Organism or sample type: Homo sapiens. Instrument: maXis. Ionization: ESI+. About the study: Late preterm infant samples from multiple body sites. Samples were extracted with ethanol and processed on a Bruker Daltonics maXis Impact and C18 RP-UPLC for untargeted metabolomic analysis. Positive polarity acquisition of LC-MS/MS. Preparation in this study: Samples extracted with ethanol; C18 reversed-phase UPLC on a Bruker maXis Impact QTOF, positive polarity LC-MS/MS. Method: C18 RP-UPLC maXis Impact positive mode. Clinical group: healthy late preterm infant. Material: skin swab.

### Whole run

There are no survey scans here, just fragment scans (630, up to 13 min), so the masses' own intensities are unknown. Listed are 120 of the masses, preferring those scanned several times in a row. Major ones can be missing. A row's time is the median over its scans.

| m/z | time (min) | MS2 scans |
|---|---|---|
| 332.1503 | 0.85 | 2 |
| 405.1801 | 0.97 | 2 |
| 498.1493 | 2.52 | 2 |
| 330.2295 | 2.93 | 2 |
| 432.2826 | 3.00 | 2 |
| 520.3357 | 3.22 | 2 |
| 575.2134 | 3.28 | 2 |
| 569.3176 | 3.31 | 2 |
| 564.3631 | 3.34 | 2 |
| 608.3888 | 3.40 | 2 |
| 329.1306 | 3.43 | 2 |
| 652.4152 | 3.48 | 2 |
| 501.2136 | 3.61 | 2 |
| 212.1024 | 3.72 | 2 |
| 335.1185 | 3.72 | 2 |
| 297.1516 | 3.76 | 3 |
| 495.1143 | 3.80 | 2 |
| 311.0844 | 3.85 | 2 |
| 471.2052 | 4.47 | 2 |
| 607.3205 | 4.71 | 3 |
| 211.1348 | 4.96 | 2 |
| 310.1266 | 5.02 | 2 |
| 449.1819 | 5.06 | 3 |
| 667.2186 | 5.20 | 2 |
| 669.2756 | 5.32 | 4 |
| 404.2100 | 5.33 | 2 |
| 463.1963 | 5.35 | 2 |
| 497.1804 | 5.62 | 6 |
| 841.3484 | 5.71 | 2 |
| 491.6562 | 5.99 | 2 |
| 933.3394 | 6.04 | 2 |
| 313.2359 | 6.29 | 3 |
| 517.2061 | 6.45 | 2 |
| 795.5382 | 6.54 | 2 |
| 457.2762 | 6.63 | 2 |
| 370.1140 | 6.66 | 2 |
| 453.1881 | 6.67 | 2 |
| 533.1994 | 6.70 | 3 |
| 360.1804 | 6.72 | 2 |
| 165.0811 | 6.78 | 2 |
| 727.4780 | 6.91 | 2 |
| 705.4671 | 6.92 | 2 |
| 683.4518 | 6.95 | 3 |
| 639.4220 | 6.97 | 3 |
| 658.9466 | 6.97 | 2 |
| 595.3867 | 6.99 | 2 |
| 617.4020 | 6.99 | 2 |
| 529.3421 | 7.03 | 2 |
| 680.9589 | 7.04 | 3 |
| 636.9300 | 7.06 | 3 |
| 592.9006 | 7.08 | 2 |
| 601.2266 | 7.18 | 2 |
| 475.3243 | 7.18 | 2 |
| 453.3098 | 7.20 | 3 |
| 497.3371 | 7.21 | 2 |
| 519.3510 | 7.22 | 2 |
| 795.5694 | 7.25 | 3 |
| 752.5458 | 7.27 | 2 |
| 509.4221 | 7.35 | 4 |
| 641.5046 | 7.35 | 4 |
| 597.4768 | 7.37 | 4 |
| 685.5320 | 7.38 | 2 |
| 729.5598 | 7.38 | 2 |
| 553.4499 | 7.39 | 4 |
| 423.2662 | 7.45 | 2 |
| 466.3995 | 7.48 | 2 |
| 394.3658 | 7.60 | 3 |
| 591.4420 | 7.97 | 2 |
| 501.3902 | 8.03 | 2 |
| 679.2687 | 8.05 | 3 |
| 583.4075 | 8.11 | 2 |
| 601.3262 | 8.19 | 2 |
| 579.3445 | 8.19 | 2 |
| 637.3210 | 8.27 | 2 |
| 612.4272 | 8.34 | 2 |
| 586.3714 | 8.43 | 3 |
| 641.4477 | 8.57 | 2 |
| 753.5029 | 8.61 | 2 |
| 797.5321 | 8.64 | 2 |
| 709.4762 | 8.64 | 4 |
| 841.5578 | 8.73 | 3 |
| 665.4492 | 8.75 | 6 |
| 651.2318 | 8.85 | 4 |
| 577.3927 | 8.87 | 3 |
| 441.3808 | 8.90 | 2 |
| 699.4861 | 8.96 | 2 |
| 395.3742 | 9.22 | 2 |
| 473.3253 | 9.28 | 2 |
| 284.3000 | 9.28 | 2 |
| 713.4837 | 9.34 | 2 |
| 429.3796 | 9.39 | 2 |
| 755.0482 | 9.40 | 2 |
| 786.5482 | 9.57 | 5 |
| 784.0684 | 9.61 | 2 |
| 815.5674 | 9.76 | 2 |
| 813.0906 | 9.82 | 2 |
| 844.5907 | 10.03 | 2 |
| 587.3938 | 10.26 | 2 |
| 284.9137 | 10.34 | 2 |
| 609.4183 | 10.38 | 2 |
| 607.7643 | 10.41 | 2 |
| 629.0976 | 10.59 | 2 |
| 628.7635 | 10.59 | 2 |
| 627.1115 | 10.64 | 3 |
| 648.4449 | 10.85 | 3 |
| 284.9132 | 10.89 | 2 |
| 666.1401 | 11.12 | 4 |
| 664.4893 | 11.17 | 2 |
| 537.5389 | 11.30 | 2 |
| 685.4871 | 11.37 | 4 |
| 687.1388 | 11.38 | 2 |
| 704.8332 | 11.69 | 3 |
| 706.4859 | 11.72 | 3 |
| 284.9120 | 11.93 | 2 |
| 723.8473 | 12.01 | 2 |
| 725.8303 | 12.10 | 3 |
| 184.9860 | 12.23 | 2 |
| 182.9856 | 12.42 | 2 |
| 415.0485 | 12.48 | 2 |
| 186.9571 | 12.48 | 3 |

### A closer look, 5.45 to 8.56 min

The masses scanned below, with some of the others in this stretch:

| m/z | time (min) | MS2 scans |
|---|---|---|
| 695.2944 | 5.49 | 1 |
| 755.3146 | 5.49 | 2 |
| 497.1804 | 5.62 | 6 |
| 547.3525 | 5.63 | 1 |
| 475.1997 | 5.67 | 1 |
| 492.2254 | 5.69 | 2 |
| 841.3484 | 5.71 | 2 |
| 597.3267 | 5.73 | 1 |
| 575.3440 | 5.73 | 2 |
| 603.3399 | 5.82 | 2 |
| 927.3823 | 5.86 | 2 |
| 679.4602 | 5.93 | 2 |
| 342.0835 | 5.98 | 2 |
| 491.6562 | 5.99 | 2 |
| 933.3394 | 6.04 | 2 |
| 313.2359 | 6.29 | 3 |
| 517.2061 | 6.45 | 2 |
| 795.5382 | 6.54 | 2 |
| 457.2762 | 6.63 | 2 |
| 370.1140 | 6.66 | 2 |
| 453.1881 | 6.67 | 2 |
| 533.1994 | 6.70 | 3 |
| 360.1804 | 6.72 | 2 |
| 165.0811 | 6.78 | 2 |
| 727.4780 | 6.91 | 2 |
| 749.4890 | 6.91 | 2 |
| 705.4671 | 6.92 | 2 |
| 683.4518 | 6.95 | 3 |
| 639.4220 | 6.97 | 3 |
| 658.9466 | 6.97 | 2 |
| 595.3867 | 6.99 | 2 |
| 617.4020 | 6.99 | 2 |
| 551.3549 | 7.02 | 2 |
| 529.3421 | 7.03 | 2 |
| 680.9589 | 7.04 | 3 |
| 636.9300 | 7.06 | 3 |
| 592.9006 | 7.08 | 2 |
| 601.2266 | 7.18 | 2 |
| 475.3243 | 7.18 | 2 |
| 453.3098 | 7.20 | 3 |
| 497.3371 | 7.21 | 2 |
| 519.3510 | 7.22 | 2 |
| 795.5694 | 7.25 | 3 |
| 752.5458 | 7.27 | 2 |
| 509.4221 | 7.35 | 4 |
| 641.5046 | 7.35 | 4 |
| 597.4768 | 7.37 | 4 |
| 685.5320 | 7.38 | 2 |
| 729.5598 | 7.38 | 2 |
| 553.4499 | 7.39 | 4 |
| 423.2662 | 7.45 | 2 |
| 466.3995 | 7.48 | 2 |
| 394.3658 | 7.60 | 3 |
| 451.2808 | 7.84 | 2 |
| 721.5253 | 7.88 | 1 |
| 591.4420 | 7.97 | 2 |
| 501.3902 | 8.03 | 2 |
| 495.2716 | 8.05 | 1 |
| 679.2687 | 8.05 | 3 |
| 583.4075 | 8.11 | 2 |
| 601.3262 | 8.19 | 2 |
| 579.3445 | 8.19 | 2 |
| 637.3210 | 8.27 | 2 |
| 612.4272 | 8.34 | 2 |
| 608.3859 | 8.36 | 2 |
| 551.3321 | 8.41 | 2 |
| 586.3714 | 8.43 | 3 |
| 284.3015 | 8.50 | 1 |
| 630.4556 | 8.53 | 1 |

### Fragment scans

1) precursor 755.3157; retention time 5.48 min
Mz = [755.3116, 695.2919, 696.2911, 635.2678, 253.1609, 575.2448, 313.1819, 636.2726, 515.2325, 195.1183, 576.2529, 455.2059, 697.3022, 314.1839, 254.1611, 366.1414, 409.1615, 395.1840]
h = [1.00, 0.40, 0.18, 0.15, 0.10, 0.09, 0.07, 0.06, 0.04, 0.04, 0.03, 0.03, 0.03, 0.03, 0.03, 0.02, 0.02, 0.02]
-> Ion formula probably C34H52NaO17+.
Peak assignments:
  195.1183 C15H15+
  253.1609 C18H21O+
  313.1819 C20H25O3+
  575.2448 C28H40NaO11+ (C6H12O6 lost)
  755.3116 C34H52NaO17+ (precursor)

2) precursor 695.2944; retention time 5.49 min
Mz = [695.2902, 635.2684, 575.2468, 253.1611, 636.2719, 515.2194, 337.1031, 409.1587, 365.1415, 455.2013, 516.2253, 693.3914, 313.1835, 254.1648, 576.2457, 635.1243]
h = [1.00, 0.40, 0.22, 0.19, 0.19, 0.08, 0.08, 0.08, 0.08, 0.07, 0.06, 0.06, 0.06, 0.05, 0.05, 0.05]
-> Ion formula probably C32H48NaO15+. This scan alone may not settle the call.
Peak assignments:
  253.1611 C18H21O+
  455.2013 C24H32NaO7+
  515.2194 C24H35O12+ (C8H13NaO3 lost)
  635.2684 C30H44NaO13+ (C2H4O2 lost)
  695.2902 C32H48NaO15+ (precursor)

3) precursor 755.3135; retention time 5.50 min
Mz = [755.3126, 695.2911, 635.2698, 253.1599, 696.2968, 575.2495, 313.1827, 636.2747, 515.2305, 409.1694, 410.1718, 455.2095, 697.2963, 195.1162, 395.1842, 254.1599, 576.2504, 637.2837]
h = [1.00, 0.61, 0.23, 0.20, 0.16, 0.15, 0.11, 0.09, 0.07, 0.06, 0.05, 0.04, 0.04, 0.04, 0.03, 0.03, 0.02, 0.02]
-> Ion formula probably C34H52NaO17+.
Peak assignments:
  253.1599 C18H21O+
  575.2495 C28H40NaO11+ (C6H12O6 lost)
  755.3126 C34H52NaO17+ (precursor)

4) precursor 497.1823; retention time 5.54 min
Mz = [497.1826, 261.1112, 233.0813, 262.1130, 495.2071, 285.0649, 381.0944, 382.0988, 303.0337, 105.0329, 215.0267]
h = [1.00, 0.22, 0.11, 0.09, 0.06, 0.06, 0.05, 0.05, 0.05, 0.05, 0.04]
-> Likely formula C25H30O9 ([M+Na]+, ion C25H30NaO9+). This scan alone may not settle the call.
Peak assignments:
  381.0944 C19H18NaO7+ (C6H12O2 lost)
  497.1826 C25H30NaO9+ (precursor)

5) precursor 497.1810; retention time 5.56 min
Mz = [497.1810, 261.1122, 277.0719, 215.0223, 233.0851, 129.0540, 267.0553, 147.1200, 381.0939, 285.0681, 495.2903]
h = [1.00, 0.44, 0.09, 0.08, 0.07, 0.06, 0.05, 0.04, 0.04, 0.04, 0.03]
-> Likely formula C25H30O9 ([M+Na]+, ion C25H30NaO9+). This scan alone may not settle the call.
Peak assignments:
  381.0939 C19H18NaO7+ (C6H12O2 lost)
  497.1810 C25H30NaO9+ (precursor)

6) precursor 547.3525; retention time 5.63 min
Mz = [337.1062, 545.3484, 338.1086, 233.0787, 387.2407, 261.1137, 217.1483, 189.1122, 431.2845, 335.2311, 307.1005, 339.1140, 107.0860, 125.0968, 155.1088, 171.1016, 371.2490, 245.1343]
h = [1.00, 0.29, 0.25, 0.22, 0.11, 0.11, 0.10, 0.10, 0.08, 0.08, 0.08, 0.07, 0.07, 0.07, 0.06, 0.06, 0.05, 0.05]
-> Ion formula probably C28H51O10+. This scan alone may not settle the call. Some main peaks are unassigned, so the spectrum may be mixed.

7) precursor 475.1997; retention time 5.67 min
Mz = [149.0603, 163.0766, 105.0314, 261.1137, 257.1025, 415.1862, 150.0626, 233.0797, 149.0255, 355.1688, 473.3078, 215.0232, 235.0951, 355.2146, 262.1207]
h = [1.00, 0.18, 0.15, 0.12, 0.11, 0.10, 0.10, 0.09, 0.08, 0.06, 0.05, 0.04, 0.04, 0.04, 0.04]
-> Appears at about the same time as scan 4, and the two masses fit one molecule, C25H30O9, as [M+Na]+ there and [M+H]+ here. That would make the ion C25H31O9+.
Peak assignments:
  149.0255 C8H5O3+
  149.0603 C9H9O2+
  163.0766 C10H11O2+
  233.0797 C13H13O4+
  235.0951 C13H15O4+
  257.1025 C12H17O6+
  261.1137 C15H17O4+

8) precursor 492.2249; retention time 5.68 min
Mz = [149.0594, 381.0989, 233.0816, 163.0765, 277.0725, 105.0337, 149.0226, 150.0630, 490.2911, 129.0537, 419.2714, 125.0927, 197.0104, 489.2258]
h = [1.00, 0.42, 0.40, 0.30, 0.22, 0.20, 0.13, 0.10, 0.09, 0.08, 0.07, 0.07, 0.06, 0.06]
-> Elutes with scan 4, and together they fit one molecule, C25H30O9, as [M+Na]+ there and [M+NH4]+ here. That would make the ion C25H34NO9+.
Peak assignments:
  105.0337 C7H5O+
  129.0537 C6H9O3+
  149.0226 C8H5O3+
  149.0594 C9H9O2+
  163.0765 C10H11O2+
  233.0816 C13H13O4+
  277.0725 C14H13O6+

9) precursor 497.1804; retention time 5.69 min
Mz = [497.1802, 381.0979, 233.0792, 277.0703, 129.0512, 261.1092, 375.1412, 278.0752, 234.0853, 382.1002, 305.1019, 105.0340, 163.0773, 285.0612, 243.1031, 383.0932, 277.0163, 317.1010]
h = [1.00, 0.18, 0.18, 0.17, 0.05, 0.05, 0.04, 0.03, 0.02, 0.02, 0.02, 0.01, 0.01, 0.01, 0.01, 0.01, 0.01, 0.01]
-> Likely formula C25H30O9 ([M+Na]+, ion C25H30NaO9+). Class: Benzene and substituted derivatives.
Peak assignments:
  105.0340 C7H5O+
  129.0512 C4H10NaO3+
  163.0773 C10H11O2+
  243.1031 C15H15O3+
  261.1092 C13H18NaO4+
  381.0979 C19H18NaO7+ (C6H12O2 lost)
  497.1802 C25H30NaO9+ (precursor)

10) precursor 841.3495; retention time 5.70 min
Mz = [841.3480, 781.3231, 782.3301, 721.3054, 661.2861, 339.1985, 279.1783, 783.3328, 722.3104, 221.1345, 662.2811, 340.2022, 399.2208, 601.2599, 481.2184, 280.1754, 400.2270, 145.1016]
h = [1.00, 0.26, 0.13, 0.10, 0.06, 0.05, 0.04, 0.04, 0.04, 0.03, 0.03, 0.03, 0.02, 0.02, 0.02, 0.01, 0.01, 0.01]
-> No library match. Formula: undetermined. Losses from the precursor: C2H4O2 to 781.3231, C6H12O6 to 661.2861.

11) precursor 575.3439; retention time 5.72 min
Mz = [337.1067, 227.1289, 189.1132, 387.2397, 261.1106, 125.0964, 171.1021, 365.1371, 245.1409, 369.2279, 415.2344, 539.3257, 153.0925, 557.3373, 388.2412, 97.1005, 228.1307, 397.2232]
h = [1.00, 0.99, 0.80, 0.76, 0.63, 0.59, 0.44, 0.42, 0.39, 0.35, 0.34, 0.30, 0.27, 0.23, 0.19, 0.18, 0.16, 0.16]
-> Composition C29H51O11+; not identified further. Class: Glycerolipids.
Peak assignments:
  97.1005 C7H13+
  125.0964 C8H13O+
  153.0925 C9H13O2+
  171.1021 C9H15O3+
  189.1132 C9H17O4+
  227.1289 C12H19O4+
  245.1409 C12H21O5+
  261.1106 C15H17O4+
  369.2279 C20H33O6+
  387.2397 C20H35O7+ (C9H16O4 lost)
  397.2232 C21H33O7+ (C8H18O4 lost)
  415.2344 C21H35O8+ (C8H16O3 lost)
  539.3257 C29H47O9+ (2 H2O lost)
  557.3373 C29H49O10+ (H2O lost)

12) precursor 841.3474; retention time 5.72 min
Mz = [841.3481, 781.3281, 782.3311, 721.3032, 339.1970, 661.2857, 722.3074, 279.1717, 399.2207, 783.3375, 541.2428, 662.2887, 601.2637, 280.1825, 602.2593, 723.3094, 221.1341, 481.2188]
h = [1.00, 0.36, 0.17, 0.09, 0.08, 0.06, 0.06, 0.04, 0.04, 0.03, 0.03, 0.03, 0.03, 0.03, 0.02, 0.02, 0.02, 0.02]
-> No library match. Formula: undetermined. Losses from the precursor: C2H4O2 to 781.3281, C6H12O6 to 661.2857.

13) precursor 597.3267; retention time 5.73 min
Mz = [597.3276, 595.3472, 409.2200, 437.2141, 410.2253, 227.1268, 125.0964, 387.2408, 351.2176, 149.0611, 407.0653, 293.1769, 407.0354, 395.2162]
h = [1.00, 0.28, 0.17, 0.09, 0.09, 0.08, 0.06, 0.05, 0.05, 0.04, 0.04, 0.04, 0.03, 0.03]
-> Composition C29H50NaO11+; not identified further.
Peak assignments:
  125.0964 C8H13O+
  149.0611 C9H9O2+
  293.1769 C17H25O4+
  387.2408 C20H35O7+
  437.2141 C21H34NaO8+ (C8H16O3 lost)
  597.3276 C29H50NaO11+ (precursor)

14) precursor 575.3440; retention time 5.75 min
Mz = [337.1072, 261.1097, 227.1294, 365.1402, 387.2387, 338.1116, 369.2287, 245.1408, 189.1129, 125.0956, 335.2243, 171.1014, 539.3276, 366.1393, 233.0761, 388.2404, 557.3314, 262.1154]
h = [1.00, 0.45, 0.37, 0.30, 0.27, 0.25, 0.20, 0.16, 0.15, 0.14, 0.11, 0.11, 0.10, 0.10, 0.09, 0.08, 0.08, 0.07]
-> Ion formula probably C29H51O11+.
Peak assignments:
  125.0956 C8H13O+
  171.1014 C9H15O3+
  189.1129 C9H17O4+
  227.1294 C12H19O4+
  245.1408 C12H21O5+
  261.1097 C15H17O4+
  335.2243 C20H31O4+
  369.2287 C20H33O6+
  387.2387 C20H35O7+ (C9H16O4 lost)
  539.3276 C29H47O9+ (2 H2O lost)
  557.3314 C29H49O10+ (H2O lost)

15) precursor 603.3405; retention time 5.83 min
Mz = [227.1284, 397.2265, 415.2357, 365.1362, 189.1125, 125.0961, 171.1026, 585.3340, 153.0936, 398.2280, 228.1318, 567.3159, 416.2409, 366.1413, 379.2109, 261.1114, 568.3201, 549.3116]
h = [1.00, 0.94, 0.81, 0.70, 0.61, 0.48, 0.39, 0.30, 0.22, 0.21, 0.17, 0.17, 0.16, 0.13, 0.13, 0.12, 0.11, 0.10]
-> Ion formula probably C30H51O12+.
Peak assignments:
  125.0961 C8H13O+
  171.1026 C9H15O3+
  189.1125 C9H17O4+
  227.1284 C12H19O4+
  261.1114 C15H17O4+
  379.2109 C21H31O6+
  397.2265 C21H33O7+
  415.2357 C21H35O8+ (C9H16O4 lost)
  549.3116 C30H45O9+ (3 H2O lost)
  567.3159 C30H47O10+ (2 H2O lost)
  585.3340 C30H49O11+ (H2O lost)

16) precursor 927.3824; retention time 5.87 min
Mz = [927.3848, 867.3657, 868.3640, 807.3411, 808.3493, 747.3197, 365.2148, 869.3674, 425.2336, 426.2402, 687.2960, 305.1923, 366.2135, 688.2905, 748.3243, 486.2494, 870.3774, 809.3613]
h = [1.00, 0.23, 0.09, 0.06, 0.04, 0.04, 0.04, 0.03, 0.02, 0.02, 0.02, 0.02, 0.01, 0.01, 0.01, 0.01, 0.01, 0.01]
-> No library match. Formula: undetermined. Losses from the precursor: C2H4O2 to 867.3657, C6H12O6 to 747.3197.

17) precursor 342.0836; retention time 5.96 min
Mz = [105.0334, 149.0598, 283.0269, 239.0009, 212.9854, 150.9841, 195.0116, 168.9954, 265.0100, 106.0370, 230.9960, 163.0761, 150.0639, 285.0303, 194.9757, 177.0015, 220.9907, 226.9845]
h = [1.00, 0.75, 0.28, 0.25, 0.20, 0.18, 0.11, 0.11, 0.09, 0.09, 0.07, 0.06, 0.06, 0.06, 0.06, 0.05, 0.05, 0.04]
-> Reads as calcium adduct ion (CaC17H19N2OCl+).

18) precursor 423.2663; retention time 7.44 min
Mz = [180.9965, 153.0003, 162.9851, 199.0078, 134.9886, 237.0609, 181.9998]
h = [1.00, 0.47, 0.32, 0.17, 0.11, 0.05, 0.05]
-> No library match. Formula candidates: C23H39N2O3S+ 0.12.

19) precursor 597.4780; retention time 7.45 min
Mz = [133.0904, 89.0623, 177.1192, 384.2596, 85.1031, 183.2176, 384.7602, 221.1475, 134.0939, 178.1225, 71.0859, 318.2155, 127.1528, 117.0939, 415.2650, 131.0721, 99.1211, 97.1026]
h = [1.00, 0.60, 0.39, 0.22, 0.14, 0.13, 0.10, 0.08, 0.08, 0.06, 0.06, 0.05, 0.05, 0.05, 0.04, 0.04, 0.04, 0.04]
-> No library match. Formula: undetermined. By mass alone: 85.1031 C6H13+, 71.0859 C5H11+.

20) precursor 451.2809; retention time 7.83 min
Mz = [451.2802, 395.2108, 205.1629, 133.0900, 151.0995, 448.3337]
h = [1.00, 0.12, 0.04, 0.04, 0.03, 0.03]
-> Composition C27H40NaO4+; not identified further. This ion alone may not settle the call.

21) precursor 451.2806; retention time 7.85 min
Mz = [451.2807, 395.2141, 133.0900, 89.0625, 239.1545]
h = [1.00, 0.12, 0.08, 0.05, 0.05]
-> Ion formula probably C27H40NaO4+. This ion alone may not settle the call.

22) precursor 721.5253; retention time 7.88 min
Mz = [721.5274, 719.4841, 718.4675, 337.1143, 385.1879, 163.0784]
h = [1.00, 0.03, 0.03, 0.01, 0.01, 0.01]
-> Composition C40H74NaO9+; not identified further. This ion alone may not settle the call.

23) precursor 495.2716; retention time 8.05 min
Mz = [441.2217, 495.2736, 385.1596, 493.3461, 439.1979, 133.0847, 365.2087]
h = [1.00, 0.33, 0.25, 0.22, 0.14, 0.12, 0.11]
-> Ion formula probably C30H40O4P+. This scan alone may not settle the call.
Ranked candidates for C30H39O4P [M+H]+:
  tris(4-tert-butylphenyl) phosphate, CC(C)(C)c1ccc(OP(=O)(Oc2ccc(C(C)(C)C)cc2)Oc2ccc(C(C)(C)C)cc2)cc1, p=0.25
  tris[4-(2-methylpropyl)phenyl] phosphate, CC(C)Cc1ccc(OP(=O)(Oc2ccc(CC(C)C)cc2)Oc2ccc(CC(C)C)cc2)cc1, p=0.08
  other, p=0.67
Peak assignments:
  385.1596 C22H26O4P+ (C8H14 lost)
  441.2217 C26H34O4P+ (C4H6 lost)

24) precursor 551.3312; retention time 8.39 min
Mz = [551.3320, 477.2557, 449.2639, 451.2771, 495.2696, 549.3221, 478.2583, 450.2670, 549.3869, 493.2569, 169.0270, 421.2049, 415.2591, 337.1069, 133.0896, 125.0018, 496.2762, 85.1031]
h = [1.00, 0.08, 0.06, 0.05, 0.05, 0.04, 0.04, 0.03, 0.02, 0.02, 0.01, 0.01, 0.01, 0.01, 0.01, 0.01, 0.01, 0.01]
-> Ion formula probably C33H44FN2O4+. This scan alone may not settle the call.
Ranked candidates for C33H43FN2O4 [M+H]+:
  Cc1nc2c(cc(C3CCC(C)(C)CC3)n2C)c(-c2cc(F)c3c(c2C)CCCO3)c1C(OC(C)(C)C)C(=O)O, p=0.27
  other, p=0.73
Peak assignments:
  85.1031 C6H13+
  450.2670 C28H36NO4+ (C5H8FN lost)
  477.2557 C29H34FN2O3+ (C4H10O lost)
  495.2696 C29H36FN2O4+ (C4H8 lost)
  551.3320 C33H44FN2O4+ (precursor)

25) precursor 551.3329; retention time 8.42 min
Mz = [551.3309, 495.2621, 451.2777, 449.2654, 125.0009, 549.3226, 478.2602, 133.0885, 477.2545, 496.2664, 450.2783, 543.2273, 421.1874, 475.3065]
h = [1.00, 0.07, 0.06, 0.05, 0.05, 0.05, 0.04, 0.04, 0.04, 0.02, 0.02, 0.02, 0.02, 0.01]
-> Likely formula C33H43FN2O4 ([M+H]+, ion C33H44FN2O4+). This scan alone may not settle the call.
Ranked candidates for C33H43FN2O4 [M+H]+:
  Cc1nc2c(cc(C3CCC(C)(C)CC3)n2C)c(-c2cc(F)c3c(c2C)CCCO3)c1C(OC(C)(C)C)C(=O)O, p=0.27
  other, p=0.73
Peak assignments:
  475.3065 C32H40FO2+ (CH4N2O2 lost)
  477.2545 C29H34FN2O3+ (C4H10O lost)
  495.2621 C29H36FN2O4+ (C4H8 lost)
  551.3309 C33H44FN2O4+ (precursor)

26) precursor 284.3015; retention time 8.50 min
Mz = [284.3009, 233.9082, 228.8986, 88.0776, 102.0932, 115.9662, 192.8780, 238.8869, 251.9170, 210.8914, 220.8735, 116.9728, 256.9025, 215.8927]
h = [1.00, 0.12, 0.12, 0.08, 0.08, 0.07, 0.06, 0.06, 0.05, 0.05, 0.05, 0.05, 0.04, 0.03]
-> Reads as inorganic or metal-containing ion. This scan alone may not settle the call.

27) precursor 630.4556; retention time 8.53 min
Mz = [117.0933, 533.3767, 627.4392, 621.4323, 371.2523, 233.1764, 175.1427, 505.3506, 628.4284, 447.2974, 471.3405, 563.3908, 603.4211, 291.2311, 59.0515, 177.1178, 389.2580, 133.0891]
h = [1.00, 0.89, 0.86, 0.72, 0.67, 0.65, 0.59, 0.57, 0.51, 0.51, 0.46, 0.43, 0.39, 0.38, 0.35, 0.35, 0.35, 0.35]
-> Composition C32H65NNaO9+; not identified further. This ion alone may not settle the call.

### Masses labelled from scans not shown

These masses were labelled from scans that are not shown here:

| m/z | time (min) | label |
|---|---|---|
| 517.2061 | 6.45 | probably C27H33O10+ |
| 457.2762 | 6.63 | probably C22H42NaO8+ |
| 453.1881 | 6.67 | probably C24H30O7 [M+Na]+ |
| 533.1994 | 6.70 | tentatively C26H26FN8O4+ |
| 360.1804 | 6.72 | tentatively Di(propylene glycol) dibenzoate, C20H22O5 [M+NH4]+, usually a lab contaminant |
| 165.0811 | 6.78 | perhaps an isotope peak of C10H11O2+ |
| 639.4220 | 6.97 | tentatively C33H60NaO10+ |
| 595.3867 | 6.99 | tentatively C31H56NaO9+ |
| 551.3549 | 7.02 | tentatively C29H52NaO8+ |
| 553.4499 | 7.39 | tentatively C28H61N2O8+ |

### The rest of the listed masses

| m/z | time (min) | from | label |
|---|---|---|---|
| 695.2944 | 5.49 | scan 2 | tentatively C32H48NaO15+ |
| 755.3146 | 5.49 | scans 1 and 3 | tentatively C34H52NaO17+ |
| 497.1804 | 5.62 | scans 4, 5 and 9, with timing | probably [M+Na]+ of the molecule that gives 475.1997 (C25H30O9) |
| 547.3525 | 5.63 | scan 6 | tentatively C28H51O10+ (the spectrum may be mixed) |
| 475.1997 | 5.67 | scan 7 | probably C25H30O9 [M+H]+ |
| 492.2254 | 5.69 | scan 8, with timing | probably [M+NH4]+ of the molecule that gives 475.1997 (C25H30O9) |
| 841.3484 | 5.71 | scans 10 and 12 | unknown |
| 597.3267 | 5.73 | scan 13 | C29H50NaO11+ |
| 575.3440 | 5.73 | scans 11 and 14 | C29H51O11+ |
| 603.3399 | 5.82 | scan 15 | tentatively C30H51O12+ |
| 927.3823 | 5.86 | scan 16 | unknown |
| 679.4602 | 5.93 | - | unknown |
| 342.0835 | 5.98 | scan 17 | probably a calcium adduct ion |
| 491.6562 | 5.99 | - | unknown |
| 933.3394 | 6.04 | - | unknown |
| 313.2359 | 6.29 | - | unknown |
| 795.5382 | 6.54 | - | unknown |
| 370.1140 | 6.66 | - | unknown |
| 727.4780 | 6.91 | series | probably a PEG-type polymer or detergent, one of a series with steps of C2H4O |
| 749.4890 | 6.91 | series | probably a PEG-type polymer or detergent, one of a series with steps of C2H4O |
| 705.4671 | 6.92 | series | probably a PEG-type polymer or detergent, one of a series with steps of C2H4O |
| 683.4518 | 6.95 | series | probably a PEG-type polymer or detergent, one of a series with steps of C2H4O |
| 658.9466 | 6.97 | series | probably a PEG-type polymer or detergent, one of a series with steps of C2H4O |
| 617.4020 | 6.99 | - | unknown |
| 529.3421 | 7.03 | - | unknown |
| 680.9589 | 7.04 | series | probably a PEG-type polymer or detergent, one of a series with steps of C2H4O |
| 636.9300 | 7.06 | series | probably a PEG-type polymer or detergent, one of a series with steps of C2H4O |
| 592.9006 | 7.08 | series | probably a PEG-type polymer or detergent, one of a series with steps of C2H4O |
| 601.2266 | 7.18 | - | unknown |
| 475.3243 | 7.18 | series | probably a PEG-type polymer or detergent, one of a series with steps of C2H4O |
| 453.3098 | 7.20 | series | probably a PEG-type polymer or detergent, one of a series with steps of C2H4O |
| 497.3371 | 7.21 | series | probably a PEG-type polymer or detergent, one of a series with steps of C2H4O |
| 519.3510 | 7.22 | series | probably a PEG-type polymer or detergent, one of a series with steps of C2H4O |
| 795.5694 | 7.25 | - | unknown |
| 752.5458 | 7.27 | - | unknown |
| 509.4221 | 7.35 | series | probably a PEG-type polymer or detergent, one of a series with steps of C2H4O |
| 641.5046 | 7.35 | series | probably a PEG-type polymer or detergent, one of a series with steps of C2H4O |
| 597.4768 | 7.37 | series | probably a PEG-type polymer or detergent, one of a series with steps of C2H4O |
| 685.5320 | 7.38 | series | probably a PEG-type polymer or detergent, one of a series with steps of C2H4O |
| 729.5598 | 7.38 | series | probably a PEG-type polymer or detergent, one of a series with steps of C2H4O |
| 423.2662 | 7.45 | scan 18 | unknown |
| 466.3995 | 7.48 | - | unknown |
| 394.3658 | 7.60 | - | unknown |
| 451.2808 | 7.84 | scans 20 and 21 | probably C27H40NaO4+ |
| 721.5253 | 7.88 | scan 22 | probably C40H74NaO9+ |
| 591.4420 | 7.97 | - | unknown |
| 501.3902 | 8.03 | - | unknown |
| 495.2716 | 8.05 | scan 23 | tentatively C30H40O4P+ |
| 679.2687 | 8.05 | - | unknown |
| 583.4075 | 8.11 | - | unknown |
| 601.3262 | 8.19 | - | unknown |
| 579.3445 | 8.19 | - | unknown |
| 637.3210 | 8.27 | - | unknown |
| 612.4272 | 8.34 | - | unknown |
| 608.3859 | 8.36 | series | probably a PEG-type polymer or detergent, one of a series with steps of C2H4O |
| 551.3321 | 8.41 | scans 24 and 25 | probably C33H43FN2O4 [M+H]+ |
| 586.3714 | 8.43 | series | probably a PEG-type polymer or detergent, one of a series with steps of C2H4O |
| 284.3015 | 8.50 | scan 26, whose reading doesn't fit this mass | unknown |
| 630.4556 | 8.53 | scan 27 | probably C32H65NNaO9+ |

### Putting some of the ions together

- At 5.67 min, 3 masses probably come from one molecule, C25H30O9: 475.1997 [M+H]+, 497.1804 [M+Na]+ and 492.2254 [M+NH4]+.